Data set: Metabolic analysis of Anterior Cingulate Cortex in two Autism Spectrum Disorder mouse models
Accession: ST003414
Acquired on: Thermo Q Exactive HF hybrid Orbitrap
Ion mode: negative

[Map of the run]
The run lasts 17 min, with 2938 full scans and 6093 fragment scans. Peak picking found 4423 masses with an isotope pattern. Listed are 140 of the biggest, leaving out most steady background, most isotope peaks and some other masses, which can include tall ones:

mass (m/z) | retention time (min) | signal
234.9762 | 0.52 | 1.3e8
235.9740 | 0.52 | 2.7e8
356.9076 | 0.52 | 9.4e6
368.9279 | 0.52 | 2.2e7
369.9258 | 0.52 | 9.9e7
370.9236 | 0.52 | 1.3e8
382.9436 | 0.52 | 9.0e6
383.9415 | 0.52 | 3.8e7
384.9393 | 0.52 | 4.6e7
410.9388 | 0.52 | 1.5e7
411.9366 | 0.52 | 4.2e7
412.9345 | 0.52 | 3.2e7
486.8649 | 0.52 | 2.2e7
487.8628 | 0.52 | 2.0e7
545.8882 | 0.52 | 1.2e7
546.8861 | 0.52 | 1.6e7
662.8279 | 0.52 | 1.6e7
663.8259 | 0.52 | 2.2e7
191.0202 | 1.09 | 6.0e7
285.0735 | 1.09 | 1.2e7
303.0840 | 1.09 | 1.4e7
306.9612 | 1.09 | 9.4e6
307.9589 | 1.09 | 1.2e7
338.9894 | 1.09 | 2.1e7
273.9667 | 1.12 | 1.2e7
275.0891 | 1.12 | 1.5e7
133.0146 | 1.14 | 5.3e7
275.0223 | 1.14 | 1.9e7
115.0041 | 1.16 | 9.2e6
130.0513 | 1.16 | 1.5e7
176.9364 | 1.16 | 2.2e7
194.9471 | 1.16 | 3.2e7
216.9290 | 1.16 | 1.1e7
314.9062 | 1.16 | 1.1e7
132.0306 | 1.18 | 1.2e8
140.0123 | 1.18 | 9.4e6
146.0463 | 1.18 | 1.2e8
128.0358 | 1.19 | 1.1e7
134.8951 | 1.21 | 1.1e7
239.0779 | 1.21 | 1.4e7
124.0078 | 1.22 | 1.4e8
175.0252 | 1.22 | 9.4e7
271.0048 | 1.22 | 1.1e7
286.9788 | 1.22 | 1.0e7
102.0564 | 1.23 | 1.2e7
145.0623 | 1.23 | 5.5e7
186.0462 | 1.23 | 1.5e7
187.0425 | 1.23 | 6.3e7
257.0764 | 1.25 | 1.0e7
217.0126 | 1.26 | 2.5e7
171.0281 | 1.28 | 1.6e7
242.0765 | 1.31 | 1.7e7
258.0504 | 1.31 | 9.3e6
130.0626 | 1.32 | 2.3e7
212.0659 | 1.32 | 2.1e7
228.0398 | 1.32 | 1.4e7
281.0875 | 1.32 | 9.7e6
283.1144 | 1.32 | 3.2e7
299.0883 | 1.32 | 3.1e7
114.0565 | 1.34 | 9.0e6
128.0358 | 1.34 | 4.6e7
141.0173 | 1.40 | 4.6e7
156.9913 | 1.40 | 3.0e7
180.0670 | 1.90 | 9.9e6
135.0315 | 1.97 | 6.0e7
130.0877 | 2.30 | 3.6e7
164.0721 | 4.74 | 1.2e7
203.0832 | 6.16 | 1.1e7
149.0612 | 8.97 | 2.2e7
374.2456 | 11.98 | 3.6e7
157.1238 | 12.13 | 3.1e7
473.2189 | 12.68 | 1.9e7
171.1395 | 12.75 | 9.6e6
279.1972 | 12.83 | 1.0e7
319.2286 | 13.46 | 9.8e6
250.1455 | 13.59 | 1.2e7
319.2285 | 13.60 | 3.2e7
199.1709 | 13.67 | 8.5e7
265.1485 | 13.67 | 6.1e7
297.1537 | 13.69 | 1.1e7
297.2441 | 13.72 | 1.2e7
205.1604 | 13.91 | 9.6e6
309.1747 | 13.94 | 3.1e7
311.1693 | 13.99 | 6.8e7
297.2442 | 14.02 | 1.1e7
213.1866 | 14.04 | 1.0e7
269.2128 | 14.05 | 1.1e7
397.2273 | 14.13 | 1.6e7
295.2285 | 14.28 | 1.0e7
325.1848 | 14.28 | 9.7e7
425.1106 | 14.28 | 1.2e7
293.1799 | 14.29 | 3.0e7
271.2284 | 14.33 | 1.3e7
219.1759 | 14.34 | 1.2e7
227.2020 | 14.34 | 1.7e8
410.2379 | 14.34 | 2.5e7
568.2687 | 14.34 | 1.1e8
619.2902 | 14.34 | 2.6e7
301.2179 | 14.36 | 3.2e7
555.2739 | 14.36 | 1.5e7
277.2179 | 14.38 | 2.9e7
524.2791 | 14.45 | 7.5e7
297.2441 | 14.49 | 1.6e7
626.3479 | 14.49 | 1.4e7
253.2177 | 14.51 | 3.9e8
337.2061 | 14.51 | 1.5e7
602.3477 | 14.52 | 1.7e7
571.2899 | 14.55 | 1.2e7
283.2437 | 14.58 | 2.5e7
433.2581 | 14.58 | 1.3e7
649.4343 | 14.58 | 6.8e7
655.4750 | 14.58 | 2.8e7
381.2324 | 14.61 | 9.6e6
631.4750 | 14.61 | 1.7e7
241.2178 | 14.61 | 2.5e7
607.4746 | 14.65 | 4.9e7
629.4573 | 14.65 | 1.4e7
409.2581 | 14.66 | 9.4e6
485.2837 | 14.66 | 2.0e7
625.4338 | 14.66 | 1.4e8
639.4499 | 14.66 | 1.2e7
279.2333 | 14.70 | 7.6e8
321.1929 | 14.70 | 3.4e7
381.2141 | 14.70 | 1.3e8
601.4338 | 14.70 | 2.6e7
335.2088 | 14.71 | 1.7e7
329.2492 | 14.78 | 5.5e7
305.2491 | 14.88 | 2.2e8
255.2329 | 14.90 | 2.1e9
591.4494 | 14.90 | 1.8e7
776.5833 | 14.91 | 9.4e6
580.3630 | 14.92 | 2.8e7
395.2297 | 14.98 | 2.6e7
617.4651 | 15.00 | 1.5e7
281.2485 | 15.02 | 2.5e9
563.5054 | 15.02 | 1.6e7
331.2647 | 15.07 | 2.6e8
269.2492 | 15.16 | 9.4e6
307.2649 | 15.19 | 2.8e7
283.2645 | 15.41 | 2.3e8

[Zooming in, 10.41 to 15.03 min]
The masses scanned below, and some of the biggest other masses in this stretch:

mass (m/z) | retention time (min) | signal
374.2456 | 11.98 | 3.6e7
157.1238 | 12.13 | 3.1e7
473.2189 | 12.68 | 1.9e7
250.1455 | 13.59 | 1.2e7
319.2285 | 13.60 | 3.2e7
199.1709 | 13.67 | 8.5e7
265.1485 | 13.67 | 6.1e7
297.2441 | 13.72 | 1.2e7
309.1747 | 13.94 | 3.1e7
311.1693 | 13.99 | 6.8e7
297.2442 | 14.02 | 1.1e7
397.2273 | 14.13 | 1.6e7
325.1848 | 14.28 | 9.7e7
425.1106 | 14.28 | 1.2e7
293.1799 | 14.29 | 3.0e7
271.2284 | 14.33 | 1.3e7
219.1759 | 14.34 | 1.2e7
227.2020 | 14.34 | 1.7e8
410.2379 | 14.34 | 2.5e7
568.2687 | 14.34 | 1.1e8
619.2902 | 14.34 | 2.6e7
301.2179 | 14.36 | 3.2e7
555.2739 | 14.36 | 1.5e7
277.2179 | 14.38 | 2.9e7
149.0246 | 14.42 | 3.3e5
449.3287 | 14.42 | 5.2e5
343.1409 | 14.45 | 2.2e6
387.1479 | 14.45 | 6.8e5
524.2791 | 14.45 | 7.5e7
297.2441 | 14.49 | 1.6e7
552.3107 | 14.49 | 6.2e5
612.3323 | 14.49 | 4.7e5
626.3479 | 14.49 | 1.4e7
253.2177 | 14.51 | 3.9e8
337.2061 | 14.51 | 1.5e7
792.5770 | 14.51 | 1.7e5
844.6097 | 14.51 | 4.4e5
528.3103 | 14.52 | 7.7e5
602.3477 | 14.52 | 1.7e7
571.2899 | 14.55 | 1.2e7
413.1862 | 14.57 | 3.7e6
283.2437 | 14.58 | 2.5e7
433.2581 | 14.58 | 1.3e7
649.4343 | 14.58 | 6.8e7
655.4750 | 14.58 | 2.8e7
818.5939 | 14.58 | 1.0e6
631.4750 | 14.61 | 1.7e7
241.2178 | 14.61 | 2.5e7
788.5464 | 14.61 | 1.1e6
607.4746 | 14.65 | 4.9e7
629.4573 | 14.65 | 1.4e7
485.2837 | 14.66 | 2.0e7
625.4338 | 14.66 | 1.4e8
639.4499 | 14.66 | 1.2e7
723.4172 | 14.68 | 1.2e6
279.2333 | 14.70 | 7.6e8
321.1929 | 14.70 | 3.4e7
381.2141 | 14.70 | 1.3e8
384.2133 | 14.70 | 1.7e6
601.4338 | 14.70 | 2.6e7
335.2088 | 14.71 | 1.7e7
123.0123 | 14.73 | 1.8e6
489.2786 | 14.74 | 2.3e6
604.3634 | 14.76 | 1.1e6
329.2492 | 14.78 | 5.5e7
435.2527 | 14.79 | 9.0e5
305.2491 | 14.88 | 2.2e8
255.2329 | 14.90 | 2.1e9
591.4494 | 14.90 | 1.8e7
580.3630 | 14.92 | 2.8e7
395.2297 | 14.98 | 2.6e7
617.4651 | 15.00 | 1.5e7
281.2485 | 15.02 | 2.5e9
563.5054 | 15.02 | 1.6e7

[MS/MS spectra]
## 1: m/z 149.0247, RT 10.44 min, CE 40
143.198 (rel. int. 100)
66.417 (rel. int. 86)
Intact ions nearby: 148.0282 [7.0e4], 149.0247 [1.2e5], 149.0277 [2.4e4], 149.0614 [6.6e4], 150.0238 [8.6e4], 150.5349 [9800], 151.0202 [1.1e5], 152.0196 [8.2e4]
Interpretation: Ion formula probably C8H5O3-. A better scan would help confirm this. Much of the strong signal is not assigned to this ion.

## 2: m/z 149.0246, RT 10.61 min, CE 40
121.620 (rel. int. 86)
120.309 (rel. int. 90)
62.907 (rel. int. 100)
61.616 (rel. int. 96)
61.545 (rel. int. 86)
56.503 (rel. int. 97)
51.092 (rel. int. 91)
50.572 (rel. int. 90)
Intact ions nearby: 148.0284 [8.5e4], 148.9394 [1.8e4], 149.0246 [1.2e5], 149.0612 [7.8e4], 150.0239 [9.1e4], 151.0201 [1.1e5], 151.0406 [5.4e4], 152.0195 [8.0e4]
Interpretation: Ion formula probably C8H5O3-. A better scan would help confirm this. Much of the strong signal is not assigned to this ion.

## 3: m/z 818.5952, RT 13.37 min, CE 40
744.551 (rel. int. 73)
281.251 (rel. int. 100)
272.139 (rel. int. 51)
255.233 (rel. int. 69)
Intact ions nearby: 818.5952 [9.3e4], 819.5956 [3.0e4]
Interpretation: Ion formula C44H85NO10P-; adduct and structure open.

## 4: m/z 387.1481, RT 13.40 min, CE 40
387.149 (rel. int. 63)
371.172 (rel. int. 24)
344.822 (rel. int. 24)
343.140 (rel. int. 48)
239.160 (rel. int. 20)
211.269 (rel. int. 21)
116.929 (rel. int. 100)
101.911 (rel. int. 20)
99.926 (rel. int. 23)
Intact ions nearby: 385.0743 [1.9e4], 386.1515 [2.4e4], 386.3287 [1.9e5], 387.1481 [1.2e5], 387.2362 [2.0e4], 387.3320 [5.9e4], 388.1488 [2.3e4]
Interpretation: Reads as iron adduct ion (FeC17H31O6-). Estimated probability 0.52.

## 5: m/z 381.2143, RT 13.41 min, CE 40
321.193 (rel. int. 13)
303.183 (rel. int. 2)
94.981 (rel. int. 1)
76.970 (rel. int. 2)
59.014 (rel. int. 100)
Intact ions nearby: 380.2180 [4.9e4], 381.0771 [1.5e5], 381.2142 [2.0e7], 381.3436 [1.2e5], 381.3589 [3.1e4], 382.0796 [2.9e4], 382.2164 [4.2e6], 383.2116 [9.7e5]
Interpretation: Formula candidates: C17H33O9-, score 0.87. If C17H33O9-: fragment formulas: 321.193 C15H29O7-, 59.014 C2H3O2-. Losses from the precursor: C2H4O2 to 321.193.

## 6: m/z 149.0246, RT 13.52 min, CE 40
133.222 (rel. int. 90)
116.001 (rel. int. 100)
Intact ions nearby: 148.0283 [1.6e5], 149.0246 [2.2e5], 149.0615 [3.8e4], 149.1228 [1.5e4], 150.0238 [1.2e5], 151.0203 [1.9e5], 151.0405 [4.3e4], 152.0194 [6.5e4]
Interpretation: Ion formula probably C8H5O3-. A better scan would help confirm this. Much of the strong signal is not assigned to this ion.

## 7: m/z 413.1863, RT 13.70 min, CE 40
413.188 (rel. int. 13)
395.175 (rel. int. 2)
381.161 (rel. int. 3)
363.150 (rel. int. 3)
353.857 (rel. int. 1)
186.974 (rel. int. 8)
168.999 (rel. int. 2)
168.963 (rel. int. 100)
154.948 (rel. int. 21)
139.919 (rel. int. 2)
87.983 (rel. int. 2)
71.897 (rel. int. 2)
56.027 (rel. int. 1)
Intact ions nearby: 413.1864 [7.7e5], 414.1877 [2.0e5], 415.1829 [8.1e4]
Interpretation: Formula candidates: C17H33O9S-, score 0.18.

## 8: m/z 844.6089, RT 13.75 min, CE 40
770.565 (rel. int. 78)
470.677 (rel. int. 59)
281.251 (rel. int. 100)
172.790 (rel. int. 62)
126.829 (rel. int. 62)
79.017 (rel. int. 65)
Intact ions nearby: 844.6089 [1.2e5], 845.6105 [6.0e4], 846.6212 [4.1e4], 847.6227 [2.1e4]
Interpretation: Ion formula C46H87NO10P-; adduct and structure open. Much of the strong signal is not assigned to this ion.

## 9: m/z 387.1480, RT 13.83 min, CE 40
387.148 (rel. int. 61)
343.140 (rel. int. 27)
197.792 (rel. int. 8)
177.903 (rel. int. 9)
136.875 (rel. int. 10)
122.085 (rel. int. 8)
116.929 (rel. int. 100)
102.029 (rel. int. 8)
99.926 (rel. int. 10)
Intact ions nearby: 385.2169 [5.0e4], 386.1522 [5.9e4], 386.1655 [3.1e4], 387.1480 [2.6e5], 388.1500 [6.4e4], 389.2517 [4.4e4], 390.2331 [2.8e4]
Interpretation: Reads as iron adduct ion (FeC17H31O6-). Estimated probability 0.52.

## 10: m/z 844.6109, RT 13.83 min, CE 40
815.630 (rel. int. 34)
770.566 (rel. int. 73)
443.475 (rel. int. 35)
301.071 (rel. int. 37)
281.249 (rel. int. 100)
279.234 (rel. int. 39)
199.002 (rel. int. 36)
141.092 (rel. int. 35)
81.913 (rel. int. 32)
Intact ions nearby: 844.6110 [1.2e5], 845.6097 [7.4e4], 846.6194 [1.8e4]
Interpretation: Ion formula probably C46H87NO10P-. Estimated probability 0.71. Class: Glycerophospholipids.
Peak formulas, by exact mass:
141.092 = C8H13O2-
199.002 = C4H8O7P-
279.234 = C18H31O2-
281.249 = C18H33O2-
301.071 = C9H18O9P-

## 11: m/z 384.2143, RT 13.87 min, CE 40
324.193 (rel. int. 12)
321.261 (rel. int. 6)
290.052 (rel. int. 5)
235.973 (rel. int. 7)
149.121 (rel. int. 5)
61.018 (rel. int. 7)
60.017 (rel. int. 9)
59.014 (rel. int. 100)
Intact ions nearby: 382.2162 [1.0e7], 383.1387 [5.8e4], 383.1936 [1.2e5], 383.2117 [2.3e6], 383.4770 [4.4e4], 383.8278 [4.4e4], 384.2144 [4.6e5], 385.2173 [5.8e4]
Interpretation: Formula candidates: C18H30N3O6-, score 0.25. Losses from the precursor: C2H4O2 to 324.193.

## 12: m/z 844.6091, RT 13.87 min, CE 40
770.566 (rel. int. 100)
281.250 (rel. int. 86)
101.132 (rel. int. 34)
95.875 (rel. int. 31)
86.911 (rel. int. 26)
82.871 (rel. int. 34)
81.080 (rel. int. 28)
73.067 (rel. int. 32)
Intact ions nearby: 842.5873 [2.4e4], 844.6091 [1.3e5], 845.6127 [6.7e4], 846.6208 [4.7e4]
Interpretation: Ion formula probably C46H87NO10P-.

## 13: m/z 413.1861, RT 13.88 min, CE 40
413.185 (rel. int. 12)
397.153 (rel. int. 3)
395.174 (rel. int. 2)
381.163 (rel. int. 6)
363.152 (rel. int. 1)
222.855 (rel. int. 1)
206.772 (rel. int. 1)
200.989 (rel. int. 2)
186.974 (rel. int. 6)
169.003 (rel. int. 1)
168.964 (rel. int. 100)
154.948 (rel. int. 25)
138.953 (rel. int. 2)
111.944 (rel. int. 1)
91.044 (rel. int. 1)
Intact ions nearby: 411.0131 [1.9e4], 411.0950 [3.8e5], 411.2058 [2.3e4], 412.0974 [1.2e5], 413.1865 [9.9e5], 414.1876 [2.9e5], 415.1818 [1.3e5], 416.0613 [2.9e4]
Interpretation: Formula candidates: C17H33O9S-, score 0.48.

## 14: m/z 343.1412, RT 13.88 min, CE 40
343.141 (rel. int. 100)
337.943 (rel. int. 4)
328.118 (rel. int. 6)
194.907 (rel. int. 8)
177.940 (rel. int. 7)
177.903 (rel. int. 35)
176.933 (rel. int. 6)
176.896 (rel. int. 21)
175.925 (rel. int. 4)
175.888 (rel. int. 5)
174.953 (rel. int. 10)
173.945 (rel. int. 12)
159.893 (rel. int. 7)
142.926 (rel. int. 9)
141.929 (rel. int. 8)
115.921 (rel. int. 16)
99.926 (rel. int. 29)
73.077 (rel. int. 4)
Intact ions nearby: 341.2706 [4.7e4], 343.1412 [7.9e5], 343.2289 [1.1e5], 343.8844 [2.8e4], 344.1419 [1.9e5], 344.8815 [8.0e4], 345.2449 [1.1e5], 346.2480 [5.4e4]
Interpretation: Reads as metal adduct ion. Estimated probability 0.76.

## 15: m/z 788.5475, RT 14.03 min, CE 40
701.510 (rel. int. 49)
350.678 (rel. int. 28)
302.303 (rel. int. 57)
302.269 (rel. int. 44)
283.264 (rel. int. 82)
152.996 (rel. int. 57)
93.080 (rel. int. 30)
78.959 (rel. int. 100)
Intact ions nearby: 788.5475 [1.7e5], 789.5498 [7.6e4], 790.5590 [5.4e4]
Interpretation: Ion formula probably C42H79NO10P-.

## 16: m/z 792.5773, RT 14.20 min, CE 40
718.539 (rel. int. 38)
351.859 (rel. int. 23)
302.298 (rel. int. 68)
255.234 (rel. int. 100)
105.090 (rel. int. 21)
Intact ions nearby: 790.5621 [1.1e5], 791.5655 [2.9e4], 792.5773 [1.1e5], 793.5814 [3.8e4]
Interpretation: phosphatidylcholine; PC 16:0_16:0; C40H80NO8P; [M+CH3COO]-.
Peak formulas, by exact mass:
255.234 = C16H31O2-

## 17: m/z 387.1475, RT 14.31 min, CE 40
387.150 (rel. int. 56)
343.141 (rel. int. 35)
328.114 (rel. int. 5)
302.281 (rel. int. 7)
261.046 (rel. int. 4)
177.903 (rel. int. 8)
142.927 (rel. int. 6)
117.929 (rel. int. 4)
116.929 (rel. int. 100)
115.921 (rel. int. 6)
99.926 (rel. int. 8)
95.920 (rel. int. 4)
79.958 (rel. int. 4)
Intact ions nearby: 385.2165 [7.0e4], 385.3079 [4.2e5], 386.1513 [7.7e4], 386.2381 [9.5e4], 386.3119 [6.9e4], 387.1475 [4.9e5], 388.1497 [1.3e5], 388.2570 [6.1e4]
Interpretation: Reads as iron adduct ion (FeC17H31O6-). Estimated probability 0.52.

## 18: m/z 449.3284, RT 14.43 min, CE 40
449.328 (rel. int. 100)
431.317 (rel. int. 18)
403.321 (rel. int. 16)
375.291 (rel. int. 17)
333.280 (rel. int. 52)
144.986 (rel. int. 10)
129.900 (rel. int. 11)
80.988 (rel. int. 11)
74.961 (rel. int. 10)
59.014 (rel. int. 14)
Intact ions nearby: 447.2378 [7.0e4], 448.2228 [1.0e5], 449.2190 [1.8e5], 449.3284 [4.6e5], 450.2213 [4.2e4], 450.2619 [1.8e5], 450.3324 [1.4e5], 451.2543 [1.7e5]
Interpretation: Ion formula C27H45O5-; adduct and structure open. Estimated probability 0.96.
Peak formulas, by exact mass:
59.014 = C2H3O2-
333.280 = C22H37O2-
375.291 = C24H39O3- loss of C3H6O2
431.317 = C27H43O4- loss of H2O
449.328 = C27H45O5- (precursor)

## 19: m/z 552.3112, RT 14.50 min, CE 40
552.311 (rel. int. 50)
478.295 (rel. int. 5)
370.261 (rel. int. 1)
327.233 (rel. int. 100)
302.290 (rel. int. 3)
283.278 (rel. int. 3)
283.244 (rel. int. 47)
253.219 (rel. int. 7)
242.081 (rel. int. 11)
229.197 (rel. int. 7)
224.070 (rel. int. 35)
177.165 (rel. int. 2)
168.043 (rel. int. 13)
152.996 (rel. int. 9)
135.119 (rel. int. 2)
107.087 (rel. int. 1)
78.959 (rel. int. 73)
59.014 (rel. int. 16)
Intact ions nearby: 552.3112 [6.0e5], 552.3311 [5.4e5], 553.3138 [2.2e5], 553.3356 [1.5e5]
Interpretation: Ion formula C29H47NO7P-; adduct and structure open. Estimated probability 0.97. Class: Glycerophospholipids.
Peak formulas, by exact mass:
59.014 = C2H3O2-
78.959 = O3P-
152.996 = C3H6O5P-
168.043 = C4H11NO4P-
224.070 = C7H15NO5P-
229.197 = C17H25-
242.081 = C7H17NO6P-
253.219 = C16H29O2-
283.244 = C21H31-
327.233 = C22H31O2-
552.311 = C29H47NO7P- (precursor)

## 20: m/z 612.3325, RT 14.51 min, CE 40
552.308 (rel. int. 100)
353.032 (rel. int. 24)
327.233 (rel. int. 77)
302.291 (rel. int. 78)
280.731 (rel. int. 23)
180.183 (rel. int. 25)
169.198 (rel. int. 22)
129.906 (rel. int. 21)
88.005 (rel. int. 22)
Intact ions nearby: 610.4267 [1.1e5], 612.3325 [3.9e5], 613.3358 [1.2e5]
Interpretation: lysophosphatidylcholine; LPC 22:6; C30H50NO7P; [M+HCOO]-.
Peak formulas, by exact mass:
88.005 = C2H2NO3-
169.198 = C12H25-
327.233 = C22H31O2-

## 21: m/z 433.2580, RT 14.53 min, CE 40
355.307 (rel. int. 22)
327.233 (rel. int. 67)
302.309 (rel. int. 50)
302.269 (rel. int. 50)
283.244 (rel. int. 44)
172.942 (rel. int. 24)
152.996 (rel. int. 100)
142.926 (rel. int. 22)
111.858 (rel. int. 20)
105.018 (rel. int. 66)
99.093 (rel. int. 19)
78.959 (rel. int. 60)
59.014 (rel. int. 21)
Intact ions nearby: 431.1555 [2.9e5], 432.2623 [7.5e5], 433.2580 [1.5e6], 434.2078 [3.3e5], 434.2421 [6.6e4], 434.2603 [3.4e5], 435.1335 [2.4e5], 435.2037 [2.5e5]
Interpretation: No confident match or formula.

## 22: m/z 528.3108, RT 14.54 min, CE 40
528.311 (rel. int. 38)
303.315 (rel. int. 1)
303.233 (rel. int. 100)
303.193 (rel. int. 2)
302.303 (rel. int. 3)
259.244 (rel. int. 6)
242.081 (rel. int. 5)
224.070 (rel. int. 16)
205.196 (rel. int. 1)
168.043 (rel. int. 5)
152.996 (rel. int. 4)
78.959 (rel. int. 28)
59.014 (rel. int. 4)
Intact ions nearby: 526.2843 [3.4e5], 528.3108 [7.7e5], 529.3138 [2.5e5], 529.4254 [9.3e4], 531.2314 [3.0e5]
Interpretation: Ion formula C27H47NO7P-; adduct and structure open. Estimated probability 1.00. Class: Glycerophospholipids.
Peak formulas, by exact mass:
59.014 = C2H3O2-
78.959 = O3P-
152.996 = C3H6O5P-
168.043 = C4H11NO4P-
224.070 = C7H15NO5P-
242.081 = C7H17NO6P-
259.244 = C19H31-
303.233 = C20H31O2-
528.311 = C27H47NO7P- (precursor)

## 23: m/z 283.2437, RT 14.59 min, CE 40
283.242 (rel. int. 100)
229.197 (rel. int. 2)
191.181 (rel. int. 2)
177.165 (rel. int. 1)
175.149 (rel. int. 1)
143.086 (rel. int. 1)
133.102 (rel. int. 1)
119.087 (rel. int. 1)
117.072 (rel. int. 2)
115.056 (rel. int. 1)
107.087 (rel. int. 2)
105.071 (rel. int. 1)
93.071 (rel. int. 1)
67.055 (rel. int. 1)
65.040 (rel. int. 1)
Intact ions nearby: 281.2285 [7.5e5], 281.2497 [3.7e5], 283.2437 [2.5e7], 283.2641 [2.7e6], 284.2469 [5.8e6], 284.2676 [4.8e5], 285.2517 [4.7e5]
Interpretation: Ion formula C21H31-; adduct and structure open. Estimated probability 0.96.
Peak formulas, by exact mass:
65.040 = C5H5-
67.055 = C5H7-
93.071 = C7H9-
105.071 = C8H9-
107.087 = C8H11-
115.056 = C9H7-
117.072 = C9H9-
119.087 = C9H11-
133.102 = C10H13-
143.086 = C11H11-
175.149 = C13H19-
177.165 = C13H21-
191.181 = C14H23- loss of C7H8
229.197 = C17H25- loss of C4H6
283.242 = C21H31- (precursor)

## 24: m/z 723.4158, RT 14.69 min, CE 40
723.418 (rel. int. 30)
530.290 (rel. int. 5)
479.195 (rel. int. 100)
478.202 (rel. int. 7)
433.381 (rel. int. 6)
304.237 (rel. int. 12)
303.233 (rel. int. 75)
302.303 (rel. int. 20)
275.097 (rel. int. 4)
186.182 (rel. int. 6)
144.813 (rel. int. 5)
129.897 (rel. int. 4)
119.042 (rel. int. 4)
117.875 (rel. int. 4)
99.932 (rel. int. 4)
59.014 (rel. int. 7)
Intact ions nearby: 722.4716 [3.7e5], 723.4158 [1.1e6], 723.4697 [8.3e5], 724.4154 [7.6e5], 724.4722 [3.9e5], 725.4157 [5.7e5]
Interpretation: Unknown.

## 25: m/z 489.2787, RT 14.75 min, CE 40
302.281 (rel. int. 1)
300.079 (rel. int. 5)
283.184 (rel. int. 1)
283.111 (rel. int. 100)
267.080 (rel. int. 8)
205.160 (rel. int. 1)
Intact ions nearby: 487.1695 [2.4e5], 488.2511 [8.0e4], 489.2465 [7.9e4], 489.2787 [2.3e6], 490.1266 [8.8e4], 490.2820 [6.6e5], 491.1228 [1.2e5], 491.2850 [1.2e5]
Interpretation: Formula candidates: C28H42O5P-, score 0.60. Top candidate: [M-H]- of C28H43O5P. If C28H42O5P-: fragments: 283.111 C14H20O4P-, 267.080 C13H16O4P-.

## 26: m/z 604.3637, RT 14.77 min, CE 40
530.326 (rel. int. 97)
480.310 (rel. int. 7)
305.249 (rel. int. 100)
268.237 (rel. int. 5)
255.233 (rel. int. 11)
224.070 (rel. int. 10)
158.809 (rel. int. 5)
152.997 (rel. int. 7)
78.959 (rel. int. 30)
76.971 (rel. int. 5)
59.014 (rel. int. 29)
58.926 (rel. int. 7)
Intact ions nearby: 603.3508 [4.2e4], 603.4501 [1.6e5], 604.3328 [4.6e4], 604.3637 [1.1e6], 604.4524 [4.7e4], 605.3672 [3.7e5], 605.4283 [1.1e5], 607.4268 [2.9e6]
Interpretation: Ion formula C30H55NO9P-; adduct and structure open. Estimated probability 0.96. Class: Glycerophospholipids.
Peak formulas, by exact mass:
59.014 = C2H3O2-
78.959 = O3P-
152.997 = C3H6O5P-
224.070 = C7H15NO5P-
255.233 = C16H31O2-
305.249 = C20H33O2-
480.310 = C23H47NO7P-
530.326 = C27H49NO7P- loss of C3H6O2

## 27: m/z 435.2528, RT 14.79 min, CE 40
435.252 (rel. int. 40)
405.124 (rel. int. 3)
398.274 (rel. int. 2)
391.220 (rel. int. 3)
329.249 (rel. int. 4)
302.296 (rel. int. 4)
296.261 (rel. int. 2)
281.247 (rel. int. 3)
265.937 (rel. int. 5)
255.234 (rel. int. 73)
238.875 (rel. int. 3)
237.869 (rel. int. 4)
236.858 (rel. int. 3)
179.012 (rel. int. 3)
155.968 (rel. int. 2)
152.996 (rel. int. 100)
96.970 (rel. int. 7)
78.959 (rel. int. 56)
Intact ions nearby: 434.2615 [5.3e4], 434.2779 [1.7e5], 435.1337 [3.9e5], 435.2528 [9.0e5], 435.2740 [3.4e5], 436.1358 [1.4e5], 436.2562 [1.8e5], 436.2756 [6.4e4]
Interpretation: Ion formula C21H40O7P-; adduct and structure open. Estimated probability 1.00. Class: Glycerophospholipids. Possibly formed in the source.
Peak formulas, by exact mass:
78.959 = O3P-
96.970 = H2O4P-
152.996 = C3H6O5P-
255.234 = C16H31O2-
435.252 = C21H40O7P- (precursor)

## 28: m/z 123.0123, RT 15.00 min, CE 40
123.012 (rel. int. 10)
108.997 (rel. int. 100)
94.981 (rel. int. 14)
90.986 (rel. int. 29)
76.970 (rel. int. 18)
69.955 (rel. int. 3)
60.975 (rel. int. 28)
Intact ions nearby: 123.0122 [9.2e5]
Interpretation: Ion formula probably C3H7O3S-. Estimated probability 0.63.
Peak formulas, by exact mass:
60.975 = CHOS- loss of C2H6O2
76.970 = CHO2S- loss of C2H6O
90.986 = C2H3O2S- loss of CH4O
94.981 = CH3O3S- loss of C2H4
108.997 = C2H5O3S- loss of CH2
123.012 = C3H7O3S- (precursor)

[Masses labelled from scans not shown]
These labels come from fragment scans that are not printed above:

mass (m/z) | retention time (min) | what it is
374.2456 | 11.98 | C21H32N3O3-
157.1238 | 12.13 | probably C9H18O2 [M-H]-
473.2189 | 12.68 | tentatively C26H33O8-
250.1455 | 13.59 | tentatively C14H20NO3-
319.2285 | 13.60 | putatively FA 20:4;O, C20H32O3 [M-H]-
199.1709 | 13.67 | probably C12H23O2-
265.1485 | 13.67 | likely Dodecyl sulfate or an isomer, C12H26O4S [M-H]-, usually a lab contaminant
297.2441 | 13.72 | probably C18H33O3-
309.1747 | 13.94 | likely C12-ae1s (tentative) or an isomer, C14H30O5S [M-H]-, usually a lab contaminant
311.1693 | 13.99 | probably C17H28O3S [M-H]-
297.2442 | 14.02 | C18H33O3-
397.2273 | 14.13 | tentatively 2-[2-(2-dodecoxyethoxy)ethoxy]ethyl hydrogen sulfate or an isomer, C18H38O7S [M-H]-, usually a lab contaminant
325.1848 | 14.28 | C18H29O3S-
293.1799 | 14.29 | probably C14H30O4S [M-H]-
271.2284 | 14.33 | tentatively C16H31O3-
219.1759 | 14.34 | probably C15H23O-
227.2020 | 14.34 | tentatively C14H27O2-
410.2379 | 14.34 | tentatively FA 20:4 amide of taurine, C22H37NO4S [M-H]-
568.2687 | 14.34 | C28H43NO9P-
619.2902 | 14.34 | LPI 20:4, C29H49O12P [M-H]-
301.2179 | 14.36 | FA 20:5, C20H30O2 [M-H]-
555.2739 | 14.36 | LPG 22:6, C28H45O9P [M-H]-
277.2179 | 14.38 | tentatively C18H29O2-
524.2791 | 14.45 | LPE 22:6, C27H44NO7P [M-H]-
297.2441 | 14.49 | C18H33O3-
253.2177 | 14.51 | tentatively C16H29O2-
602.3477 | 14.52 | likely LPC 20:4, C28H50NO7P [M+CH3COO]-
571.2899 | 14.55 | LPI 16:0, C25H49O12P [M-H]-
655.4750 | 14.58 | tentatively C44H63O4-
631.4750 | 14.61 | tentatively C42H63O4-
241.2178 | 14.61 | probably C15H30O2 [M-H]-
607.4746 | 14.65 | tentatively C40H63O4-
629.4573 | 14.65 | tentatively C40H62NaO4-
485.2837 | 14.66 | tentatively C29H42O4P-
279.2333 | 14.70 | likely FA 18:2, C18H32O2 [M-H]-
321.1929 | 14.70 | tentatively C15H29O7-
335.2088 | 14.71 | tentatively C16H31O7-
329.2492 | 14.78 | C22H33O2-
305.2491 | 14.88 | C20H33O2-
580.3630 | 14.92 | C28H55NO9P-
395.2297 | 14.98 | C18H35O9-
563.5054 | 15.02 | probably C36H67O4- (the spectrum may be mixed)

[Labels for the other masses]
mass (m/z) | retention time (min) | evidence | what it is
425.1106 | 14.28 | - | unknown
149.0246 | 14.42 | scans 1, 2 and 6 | tentatively C8H5O3- (the spectrum may be mixed)
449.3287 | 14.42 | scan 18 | C27H45O5-
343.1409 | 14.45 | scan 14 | probably a metal adduct ion
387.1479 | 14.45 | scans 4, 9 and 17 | probably an iron adduct ion
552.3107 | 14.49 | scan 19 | C29H47NO7P-
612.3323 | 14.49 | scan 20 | LPC 22:6, C30H50NO7P [M+HCOO]-
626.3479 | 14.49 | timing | probably [M+CH3COO]- of the molecule that gives 612.3323 (LPC 22:6)
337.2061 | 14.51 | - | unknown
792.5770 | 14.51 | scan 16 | PC 16:0_16:0, C40H80NO8P [M+CH3COO]-
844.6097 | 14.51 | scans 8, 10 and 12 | probably C46H87NO10P- (the spectrum may be mixed)
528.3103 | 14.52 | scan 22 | C27H47NO7P-
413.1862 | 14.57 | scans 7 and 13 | unknown
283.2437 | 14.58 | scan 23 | C21H31-
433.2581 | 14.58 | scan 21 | unknown
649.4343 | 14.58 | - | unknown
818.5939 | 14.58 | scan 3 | probably C44H85NO10P-
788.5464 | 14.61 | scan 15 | tentatively C42H79NO10P-
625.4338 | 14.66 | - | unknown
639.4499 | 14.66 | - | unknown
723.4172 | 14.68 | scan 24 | unknown
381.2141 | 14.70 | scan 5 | unknown
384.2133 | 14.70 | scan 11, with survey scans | probably an isotope peak of 381.2141
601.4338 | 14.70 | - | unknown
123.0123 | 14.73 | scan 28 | tentatively C3H7O3S-
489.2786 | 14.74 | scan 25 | unknown
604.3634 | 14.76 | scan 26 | C30H55NO9P-
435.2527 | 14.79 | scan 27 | C21H40O7P-
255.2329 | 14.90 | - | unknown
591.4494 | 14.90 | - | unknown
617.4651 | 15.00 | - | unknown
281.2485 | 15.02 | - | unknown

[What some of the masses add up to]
- At 14.49 min, 2 masses probably come from one molecule, LPC 22:6 (C30H50NO7P): 612.3323 [M+HCOO]- and 626.3479 [M+CH3COO]-.